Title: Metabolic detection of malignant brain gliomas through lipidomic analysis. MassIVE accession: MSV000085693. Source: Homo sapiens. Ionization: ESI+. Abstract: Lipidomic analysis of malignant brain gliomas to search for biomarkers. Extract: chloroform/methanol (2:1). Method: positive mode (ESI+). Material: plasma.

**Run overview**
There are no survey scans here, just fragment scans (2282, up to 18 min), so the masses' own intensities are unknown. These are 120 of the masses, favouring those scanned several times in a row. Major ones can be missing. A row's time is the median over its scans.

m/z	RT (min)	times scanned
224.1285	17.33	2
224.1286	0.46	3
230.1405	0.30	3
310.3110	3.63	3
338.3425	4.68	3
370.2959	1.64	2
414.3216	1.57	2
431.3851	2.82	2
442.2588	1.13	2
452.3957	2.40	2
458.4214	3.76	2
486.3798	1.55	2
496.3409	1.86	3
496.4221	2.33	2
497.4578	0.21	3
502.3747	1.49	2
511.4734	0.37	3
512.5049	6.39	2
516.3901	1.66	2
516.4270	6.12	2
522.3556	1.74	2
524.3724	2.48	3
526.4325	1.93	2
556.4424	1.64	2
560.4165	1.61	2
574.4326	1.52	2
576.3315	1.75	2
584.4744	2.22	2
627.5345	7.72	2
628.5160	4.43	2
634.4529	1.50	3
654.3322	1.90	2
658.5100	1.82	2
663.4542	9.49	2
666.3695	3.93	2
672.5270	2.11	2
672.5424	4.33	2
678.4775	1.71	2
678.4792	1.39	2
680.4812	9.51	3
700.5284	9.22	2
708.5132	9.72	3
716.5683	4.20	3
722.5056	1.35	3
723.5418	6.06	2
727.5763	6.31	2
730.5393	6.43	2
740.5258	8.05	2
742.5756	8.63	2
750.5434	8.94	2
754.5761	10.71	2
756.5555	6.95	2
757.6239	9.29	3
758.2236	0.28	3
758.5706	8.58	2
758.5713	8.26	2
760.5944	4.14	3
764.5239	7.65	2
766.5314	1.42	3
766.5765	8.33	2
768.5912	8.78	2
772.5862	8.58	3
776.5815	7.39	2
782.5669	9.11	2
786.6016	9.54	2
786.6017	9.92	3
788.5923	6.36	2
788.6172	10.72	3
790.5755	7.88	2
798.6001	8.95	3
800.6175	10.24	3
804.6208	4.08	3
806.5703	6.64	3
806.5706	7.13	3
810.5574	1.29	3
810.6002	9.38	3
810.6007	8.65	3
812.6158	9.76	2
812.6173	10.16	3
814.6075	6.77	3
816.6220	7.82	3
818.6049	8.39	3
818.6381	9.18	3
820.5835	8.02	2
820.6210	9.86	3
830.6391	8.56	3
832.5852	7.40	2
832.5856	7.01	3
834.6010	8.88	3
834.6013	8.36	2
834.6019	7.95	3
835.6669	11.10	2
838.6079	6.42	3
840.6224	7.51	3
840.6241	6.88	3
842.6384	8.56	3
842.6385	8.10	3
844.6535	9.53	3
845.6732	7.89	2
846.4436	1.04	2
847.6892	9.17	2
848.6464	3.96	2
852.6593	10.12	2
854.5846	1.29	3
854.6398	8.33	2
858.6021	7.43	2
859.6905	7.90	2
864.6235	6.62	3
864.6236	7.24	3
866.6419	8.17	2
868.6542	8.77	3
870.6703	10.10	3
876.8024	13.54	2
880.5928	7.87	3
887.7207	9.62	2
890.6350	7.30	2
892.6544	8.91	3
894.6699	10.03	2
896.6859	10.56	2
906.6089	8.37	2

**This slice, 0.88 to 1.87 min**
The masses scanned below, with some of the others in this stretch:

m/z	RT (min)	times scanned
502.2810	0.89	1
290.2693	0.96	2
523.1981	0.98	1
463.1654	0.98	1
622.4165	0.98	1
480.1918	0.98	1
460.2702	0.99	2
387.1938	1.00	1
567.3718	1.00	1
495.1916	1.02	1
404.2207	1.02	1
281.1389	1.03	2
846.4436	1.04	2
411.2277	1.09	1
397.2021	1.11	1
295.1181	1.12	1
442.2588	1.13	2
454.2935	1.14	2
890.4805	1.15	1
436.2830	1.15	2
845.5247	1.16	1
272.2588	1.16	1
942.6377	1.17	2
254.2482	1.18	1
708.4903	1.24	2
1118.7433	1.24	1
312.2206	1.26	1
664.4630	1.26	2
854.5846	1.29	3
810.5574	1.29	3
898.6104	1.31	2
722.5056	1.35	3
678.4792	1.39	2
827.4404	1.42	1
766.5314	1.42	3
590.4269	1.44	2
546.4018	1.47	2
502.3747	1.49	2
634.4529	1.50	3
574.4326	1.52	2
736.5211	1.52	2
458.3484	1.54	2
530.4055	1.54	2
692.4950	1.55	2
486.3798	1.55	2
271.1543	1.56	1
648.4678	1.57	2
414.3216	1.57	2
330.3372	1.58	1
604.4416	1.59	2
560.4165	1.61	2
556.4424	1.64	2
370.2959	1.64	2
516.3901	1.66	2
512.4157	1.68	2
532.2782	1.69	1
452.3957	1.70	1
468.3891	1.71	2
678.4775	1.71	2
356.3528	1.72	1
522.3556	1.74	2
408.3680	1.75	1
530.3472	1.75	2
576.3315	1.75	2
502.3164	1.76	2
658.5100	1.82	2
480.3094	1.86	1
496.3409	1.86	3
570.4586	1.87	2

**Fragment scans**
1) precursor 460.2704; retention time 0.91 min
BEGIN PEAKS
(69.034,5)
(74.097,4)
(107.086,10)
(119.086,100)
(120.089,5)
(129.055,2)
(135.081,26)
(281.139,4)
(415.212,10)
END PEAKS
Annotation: Formula candidates: C26H38NO6+ 0.88. Assuming C26H38NO6+: peaks explained: 415.212 C24H31O6+, 281.139 C15H21O5+, 135.081 C9H11O+, 119.086 C9H11+, 107.086 C8H11+, 74.097 C4H12N+, 69.034 C4H5O+.

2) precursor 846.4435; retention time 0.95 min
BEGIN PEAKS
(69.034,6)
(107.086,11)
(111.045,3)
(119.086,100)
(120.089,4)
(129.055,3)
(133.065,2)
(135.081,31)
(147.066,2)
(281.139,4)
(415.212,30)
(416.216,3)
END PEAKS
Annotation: Ion formula probably C48H64NO12+. This ion alone may not settle the call. Estimated probability 0.58.
Peaks:
  69.034 C4H5O+
  107.086 C8H11+
  119.086 C9H11+
  135.081 C9H11O+
  415.212 C24H31O6+

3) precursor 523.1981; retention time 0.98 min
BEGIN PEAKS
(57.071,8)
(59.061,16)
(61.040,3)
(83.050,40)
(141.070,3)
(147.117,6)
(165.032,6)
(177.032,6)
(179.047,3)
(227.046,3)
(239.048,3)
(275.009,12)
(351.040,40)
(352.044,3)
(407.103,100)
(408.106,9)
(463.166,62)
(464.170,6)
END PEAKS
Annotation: Small ions: 147.117 C11H15+, 83.050 C5H7O+, 59.061 C2H7N2+, 57.071 C4H9+.

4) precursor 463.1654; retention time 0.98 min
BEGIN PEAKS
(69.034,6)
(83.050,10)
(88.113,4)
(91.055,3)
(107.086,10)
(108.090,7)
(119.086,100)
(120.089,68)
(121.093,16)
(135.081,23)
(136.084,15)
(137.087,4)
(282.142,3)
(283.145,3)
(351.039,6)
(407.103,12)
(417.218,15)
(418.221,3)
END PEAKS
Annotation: Ion formula probably C20H33O8P2+. This scan alone may not settle the call. Estimated probability 0.73.
Candidates for C20H32O8P2 [M+H]+, with the chance of each:
  0.10 COP1(=O)OCC2(CO1)COP(=O)(Oc1ccc(C(C)(C)C)cc1C(C)(C)C)OC2 (in silico)
  0.90 none of these
Peaks:
  69.034 C4H5O+
  83.050 C5H7O+
  107.086 C8H11+
  119.086 C9H11+
  135.081 C9H11O+
  407.103 C16H25O8P2+ (C4H8 lost)

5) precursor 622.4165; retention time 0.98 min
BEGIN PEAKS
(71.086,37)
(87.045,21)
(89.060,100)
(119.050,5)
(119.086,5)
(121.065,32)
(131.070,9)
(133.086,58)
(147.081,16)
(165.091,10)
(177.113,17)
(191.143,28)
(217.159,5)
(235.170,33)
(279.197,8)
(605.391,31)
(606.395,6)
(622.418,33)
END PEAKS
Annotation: C31H60NO11+; most likely C31H56O11 as [M+NH4]+. No structure assigned. Estimated probability 0.87.
Candidates for C31H56O11 [M+NH4]+, with the chance of each:
  0.15 CCC(C)(C)c1ccc(OCCOCCOCCOCCOCCOCCOCCOCCOCCOCCO)cc1 (in silico)
  0.85 none of these
Peaks:
  71.086 C5H11+
  87.045 C4H7O2+
  89.060 C4H9O2+
  119.050 C8H7O+
  119.086 C9H11+
  121.065 C8H9O+
  131.070 C6H11O3+
  133.086 C6H13O3+
  147.081 C10H11O+
  165.091 C10H13O2+
  177.113 C8H17O4+
  191.143 C13H19O+
  217.159 C15H21O+
  279.197 C17H27O3+
  605.391 C31H57O11+ (NH3 lost)
  622.418 precursor

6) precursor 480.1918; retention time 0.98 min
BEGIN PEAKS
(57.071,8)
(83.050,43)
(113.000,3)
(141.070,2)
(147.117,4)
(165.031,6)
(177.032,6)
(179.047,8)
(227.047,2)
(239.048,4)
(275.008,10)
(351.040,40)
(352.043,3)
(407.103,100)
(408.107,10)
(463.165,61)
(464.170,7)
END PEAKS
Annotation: Ion formula probably C20H36NO8P2+. Estimated probability 0.64.
Candidates for C20H32O8P2 [M+NH4]+, with the chance of each:
  0.12 COP1(=O)OCC2(CO1)COP(=O)(Oc1ccc(C(C)(C)C)cc1C(C)(C)C)OC2 (in silico)
  0.88 none of these
Peaks:
  57.071 C4H9+
  83.050 C5H7O+
  165.031 C5H10O4P+
  177.032 C6H10O4P+
  179.047 C6H12O4P+
  351.040 C12H17O8P2+
  407.103 C16H25O8P2+ (C4H11N lost)
  463.165 C20H33O8P2+ (NH3 lost)

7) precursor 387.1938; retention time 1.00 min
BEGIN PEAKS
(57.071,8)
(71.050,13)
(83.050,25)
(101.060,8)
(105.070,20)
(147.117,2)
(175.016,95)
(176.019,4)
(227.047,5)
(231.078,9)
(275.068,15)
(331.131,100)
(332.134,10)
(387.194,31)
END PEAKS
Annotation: Ion formula probably C21H27N2O5+. Estimated probability 0.75.
Peaks:
  57.071 C4H9+
  71.050 C4H7O+
  83.050 C5H7O+
  101.060 C5H9O2+
  105.070 C8H9+
  227.047 C12H7N2O3+
  231.078 C12H11N2O3+
  275.068 C13H11N2O5+
  331.131 C17H19N2O5+ (C4H8 lost)
  387.194 precursor

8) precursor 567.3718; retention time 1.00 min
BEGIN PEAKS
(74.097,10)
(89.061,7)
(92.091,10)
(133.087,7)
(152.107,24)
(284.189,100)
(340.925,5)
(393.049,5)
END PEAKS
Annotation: The ion at 284.189 would be the monomer if this is a proton-bound dimer. Small ions: 133.087 C6H13O3+, 89.061 C4H9O2+, 74.097 C4H12N+.

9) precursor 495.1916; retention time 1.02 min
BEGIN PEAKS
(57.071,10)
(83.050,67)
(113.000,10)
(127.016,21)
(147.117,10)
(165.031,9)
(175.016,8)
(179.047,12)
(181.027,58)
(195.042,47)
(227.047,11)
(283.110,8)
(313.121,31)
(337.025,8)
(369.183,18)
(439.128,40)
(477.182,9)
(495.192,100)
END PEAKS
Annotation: Neutral losses: H2O to 477.182. Small ions: 147.117 C11H15+, 83.050 C5H7O+, 57.071 C4H9+.

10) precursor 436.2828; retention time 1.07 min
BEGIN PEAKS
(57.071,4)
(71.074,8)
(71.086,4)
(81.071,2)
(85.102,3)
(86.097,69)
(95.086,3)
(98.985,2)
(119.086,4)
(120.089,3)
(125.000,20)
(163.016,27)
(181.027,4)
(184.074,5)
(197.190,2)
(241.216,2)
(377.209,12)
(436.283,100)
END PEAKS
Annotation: Ion formula C21H43NO6P+; adduct and structure open. This ion alone may not settle the call. Estimated probability 0.97.
Peaks:
  57.071 C4H9+
  71.086 C5H11+
  86.097 C5H12N+
  95.086 C7H11+
  119.086 C9H11+
  125.000 C2H6O4P+
  163.016 C5H8O4P+
  181.027 C5H10O5P+
  184.074 C5H15NO4P+
  436.283 precursor

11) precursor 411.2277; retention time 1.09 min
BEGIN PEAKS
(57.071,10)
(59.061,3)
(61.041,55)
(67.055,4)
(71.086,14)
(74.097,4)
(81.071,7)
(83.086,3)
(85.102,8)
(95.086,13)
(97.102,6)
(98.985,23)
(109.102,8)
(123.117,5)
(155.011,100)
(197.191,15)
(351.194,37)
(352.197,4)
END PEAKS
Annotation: Small ions: 109.102 C8H13+, 97.102 C7H13+, 95.086 C7H11+, 85.102 C6H13+, 81.071 C6H9+, 71.086 C5H11+, 57.071 C4H9+.

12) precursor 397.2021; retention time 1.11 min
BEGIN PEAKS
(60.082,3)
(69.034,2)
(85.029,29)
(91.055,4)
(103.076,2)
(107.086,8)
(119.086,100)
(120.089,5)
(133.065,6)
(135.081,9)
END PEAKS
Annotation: Ion formula C24H29O5+; adduct and structure open. Estimated probability 0.96.
Candidates for C24H30O6 [M+H-H2O]+, with the chance of each:
  0.21 Dimethyldibenzylidene sorbitol, Cc1ccc(C2OC3COC(c4ccc(C)c(C)c4)OC3C(C(O)CO)O2)cc1C
  0.07 Cc1ccc(C)c(C2OC3COC(c4cc(C)ccc4C)OC3C(C(O)CO)O2)c1
  0.72 none of these
Peaks:
  85.029 C4H5O2+
  91.055 C7H7+
  107.086 C8H11+
  119.086 C9H11+
  133.065 C9H9O+
  135.081 C9H11O+

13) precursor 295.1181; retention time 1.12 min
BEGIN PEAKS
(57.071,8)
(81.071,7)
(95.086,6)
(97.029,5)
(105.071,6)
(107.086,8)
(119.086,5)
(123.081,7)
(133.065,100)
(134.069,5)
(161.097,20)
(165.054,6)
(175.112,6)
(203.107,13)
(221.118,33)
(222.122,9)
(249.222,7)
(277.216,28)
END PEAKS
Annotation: Ion formula C15H19O6+; adduct and structure open. Estimated probability 0.91.
Peaks:
  57.071 C4H9+
  81.071 C6H9+
  95.086 C7H11+
  97.029 C5H5O2+
  105.071 C8H9+
  107.086 C8H11+
  119.086 C9H11+
  123.081 C8H11O+
  133.065 C9H9O+
  161.097 C11H13O+
  175.112 C12H15O+
  203.107 C13H15O2+ (C2H4O4 lost)
  221.118 C13H17O3+ (C2H2O3 lost)

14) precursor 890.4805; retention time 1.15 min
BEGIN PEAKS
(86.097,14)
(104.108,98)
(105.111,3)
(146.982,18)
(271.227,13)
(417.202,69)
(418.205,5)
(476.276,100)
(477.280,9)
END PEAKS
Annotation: Small ions: 104.108 C5H14NO+, 86.097 C5H12N+. Commonly read as 104.108 (choline), though other structures fit.

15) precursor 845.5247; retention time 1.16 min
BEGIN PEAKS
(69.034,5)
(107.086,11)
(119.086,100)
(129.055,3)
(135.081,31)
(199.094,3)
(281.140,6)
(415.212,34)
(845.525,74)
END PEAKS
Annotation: Ion formula probably C42H78NaO15+. This ion alone may not settle the call. Estimated probability 0.72.
Peaks:
  69.034 C4H5O+
  107.086 C8H11+
  119.086 C9H11+
  135.081 C9H11O+
  281.140 C15H21O5+
  845.525 precursor

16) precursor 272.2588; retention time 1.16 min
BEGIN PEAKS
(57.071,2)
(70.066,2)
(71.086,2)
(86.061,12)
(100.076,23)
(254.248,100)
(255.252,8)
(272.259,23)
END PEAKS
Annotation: C16H34NO2+; most likely C16H33NO2 as [M+H]+. No structure assigned.

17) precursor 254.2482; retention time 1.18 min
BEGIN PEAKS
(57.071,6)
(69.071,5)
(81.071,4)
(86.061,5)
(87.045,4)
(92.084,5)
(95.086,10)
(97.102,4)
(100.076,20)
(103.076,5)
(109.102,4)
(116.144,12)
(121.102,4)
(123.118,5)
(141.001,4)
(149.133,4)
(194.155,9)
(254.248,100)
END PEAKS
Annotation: Ion formula C16H32NO+; adduct and structure open. Estimated probability 0.96.
Peaks:
  57.071 C4H9+
  69.071 C5H9+
  81.071 C6H9+
  86.061 C4H8NO+
  95.086 C7H11+
  97.102 C7H13+
  100.076 C5H10NO+
  109.102 C8H13+
  116.144 C7H18N+
  121.102 C9H13+
  123.118 C9H15+
  254.248 precursor

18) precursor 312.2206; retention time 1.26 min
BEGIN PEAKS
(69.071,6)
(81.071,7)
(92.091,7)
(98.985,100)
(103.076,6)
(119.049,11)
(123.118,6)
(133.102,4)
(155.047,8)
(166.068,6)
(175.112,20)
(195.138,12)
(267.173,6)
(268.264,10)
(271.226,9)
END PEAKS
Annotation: Small ions: 123.118 C9H15+, 103.076 C5H11O2+, 81.071 C6H9+, 69.071 C5H9+.

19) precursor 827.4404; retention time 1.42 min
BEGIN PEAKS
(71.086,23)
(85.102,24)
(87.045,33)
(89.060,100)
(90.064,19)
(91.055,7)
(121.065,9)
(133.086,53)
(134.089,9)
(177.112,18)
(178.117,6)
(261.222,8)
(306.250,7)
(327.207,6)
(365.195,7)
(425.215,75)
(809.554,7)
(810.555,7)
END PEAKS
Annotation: Ion formula probably C40H68NaO16+. Estimated probability 0.55.
Peaks:
  71.086 C5H11+
  85.102 C6H13+
  87.045 C4H7O2+
  89.060 C4H9O2+
  91.055 C7H7+
  121.065 C8H9O+
  133.086 C6H13O3+
  177.112 C8H17O4+
  261.222 C18H29O+
  365.195 C18H30NaO6+
  425.215 C29H29O3+

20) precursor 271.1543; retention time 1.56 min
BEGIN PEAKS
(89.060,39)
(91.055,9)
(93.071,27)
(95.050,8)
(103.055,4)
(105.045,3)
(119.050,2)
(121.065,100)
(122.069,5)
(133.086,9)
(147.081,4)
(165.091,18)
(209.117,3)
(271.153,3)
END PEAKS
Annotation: Ion formula C14H23O5+; adduct and structure open. Estimated probability 1.00.
Peaks:
  89.060 C4H9O2+
  91.055 C7H7+
  93.071 C7H9+
  95.050 C6H7O+
  103.055 C8H7+
  121.065 C8H9O+
  133.086 C6H13O3+
  147.081 C10H11O+
  165.091 C10H13O2+
  271.153 precursor

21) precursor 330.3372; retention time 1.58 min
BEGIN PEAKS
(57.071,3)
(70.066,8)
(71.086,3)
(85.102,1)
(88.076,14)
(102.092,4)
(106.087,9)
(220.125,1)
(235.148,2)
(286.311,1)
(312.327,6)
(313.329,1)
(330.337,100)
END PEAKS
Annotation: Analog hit: Lauryldiethanolamine | CCCCCCCCCCCCN(CCO)CCO | [M+H]+ | delta +56.0626 | +C4H8. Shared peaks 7, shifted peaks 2. Formula C20H43NO2, [M+H]+. Reads as C4H8 more (longer chain). The scaffold is a hypothesis.
Peaks:
  57.071 C4H9+
  70.066 C4H8N+
  71.086 C5H11+
  85.102 C6H13+
  88.076 C4H10NO+
  102.092 C5H12NO+
  106.087 C4H12NO2+
  286.311 C18H40NO+ (C2H4O lost)
  330.337 precursor

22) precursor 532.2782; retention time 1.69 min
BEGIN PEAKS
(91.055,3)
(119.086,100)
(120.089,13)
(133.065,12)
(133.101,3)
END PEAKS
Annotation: Small ions: 119.086 C9H11+.

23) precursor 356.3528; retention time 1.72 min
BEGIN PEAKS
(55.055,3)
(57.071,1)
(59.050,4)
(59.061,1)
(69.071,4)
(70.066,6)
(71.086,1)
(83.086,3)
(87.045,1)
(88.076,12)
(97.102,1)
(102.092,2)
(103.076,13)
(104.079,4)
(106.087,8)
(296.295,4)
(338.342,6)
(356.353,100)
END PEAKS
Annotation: Tentatively n-oleyldiethanolamine, CCCCCCCCC=CCCCCCCCCN(CCO)CCO or a related isomer (C22H45NO2, [M+H]+). Estimated probability 0.68.
Peaks:
  55.055 C4H7+
  57.071 C4H9+
  59.050 C3H7O+
  69.071 C5H9+
  70.066 C4H8N+
  71.086 C5H11+
  83.086 C6H11+
  87.045 C4H7O2+
  88.076 C4H10NO+
  97.102 C7H13+
  102.092 C5H12NO+
  103.076 C5H11O2+
  106.087 C4H12NO2+
  296.295 C19H38NO+ (C3H8O lost)
  338.342 C22H44NO+ (H2O lost)
  356.353 precursor

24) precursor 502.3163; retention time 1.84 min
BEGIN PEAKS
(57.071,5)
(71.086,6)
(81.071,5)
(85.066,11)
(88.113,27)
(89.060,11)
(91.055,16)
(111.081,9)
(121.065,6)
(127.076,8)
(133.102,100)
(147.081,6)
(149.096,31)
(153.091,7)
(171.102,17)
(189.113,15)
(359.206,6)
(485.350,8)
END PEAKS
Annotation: Ion formula C29H44NO6+; adduct and structure open. Estimated probability 0.99.
Peaks:
  57.071 C4H9+
  71.086 C5H11+
  81.071 C6H9+
  85.066 C5H9O+
  91.055 C7H7+
  111.081 C7H11O+
  121.065 C8H9O+
  127.076 C7H11O2+
  133.102 C10H13+
  147.081 C10H11O+
  149.096 C10H13O+
  153.091 C9H13O2+
  171.102 C9H15O3+
  189.113 C9H17O4+

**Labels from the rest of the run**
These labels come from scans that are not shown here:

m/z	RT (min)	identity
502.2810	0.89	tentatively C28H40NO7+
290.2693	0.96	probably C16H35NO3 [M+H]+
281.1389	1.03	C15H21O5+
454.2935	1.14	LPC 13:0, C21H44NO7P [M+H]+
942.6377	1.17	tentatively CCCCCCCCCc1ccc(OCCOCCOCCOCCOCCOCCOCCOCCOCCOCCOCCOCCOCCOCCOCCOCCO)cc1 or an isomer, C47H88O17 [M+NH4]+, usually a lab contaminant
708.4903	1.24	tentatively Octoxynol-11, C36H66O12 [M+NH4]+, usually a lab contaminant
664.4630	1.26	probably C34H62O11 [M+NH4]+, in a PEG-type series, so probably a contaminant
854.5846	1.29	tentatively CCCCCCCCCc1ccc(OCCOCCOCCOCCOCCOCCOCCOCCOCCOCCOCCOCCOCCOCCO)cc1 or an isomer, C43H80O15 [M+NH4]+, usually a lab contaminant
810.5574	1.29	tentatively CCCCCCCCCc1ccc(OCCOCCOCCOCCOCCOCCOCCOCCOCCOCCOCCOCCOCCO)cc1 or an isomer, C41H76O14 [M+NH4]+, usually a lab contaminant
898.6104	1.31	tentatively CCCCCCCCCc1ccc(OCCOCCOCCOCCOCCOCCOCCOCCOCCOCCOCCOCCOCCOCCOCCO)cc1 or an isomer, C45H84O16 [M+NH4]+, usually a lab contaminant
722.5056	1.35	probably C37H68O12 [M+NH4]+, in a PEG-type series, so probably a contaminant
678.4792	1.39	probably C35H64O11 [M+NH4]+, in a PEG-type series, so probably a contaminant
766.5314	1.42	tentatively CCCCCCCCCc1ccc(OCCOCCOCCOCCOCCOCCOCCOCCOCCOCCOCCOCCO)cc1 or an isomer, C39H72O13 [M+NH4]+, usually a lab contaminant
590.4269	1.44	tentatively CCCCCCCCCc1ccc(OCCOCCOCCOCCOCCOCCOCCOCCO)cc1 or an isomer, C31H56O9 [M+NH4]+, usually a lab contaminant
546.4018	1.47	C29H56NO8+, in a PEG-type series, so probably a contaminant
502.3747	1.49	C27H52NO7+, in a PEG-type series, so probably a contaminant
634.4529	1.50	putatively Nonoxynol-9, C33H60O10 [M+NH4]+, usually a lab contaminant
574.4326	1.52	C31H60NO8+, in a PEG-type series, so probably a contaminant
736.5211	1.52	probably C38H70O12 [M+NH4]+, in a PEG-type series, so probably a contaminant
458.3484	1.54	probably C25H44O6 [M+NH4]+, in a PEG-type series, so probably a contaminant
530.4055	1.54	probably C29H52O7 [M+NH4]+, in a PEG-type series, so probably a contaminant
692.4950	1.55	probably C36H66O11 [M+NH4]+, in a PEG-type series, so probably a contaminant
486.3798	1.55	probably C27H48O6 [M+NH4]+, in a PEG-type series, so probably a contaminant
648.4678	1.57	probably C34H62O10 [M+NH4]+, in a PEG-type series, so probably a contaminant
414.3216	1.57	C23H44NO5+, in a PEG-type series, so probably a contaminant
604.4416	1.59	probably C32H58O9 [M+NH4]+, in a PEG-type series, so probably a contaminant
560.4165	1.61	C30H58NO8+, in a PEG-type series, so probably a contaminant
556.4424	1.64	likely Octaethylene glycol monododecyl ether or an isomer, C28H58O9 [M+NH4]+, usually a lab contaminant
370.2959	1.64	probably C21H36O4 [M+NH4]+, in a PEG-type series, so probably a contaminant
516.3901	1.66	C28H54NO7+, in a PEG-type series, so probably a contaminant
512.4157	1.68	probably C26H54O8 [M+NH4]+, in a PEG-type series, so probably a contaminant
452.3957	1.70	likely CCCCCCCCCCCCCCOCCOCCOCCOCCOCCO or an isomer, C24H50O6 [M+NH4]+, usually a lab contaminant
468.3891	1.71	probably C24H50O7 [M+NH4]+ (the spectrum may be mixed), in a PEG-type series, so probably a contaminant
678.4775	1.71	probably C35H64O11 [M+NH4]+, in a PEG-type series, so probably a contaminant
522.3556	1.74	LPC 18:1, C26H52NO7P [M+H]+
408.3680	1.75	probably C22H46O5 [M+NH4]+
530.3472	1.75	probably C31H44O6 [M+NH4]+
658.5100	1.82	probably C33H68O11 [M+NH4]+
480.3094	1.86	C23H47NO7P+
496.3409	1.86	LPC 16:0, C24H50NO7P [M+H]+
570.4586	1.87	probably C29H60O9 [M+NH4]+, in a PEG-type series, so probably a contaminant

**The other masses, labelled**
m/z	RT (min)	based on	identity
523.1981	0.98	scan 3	unlabelled
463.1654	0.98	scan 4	tentatively C20H33O8P2+
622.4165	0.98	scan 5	probably C31H56O11 [M+NH4]+
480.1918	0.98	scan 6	tentatively C20H36NO8P2+
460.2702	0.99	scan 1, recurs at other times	unlabelled (perhaps background, or a peak's tail)
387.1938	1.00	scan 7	tentatively C21H27N2O5+
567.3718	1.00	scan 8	unlabelled
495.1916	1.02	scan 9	unlabelled
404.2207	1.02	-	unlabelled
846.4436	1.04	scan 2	tentatively C48H64NO12+
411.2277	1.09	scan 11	unlabelled
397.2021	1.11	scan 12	C24H29O5+
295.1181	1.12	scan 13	C15H19O6+
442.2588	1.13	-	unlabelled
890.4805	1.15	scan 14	unlabelled
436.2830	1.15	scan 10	probably C21H43NO6P+
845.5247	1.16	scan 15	tentatively C42H78NaO15+
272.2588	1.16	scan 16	probably C16H33NO2 [M+H]+
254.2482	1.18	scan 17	C16H32NO+
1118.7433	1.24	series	likely an ethoxylated polymer, one of a series with steps of C2H4O
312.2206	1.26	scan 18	unlabelled
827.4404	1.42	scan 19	tentatively C40H68NaO16+
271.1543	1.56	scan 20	C14H23O5+
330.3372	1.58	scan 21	probably C20H43NO2 [M+H]+
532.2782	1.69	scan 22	unlabelled
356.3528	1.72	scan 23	tentatively n-oleyldiethanolamine or an isomer, C22H45NO2 [M+H]+, usually a lab contaminant
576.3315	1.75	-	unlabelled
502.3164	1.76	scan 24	C29H44NO6+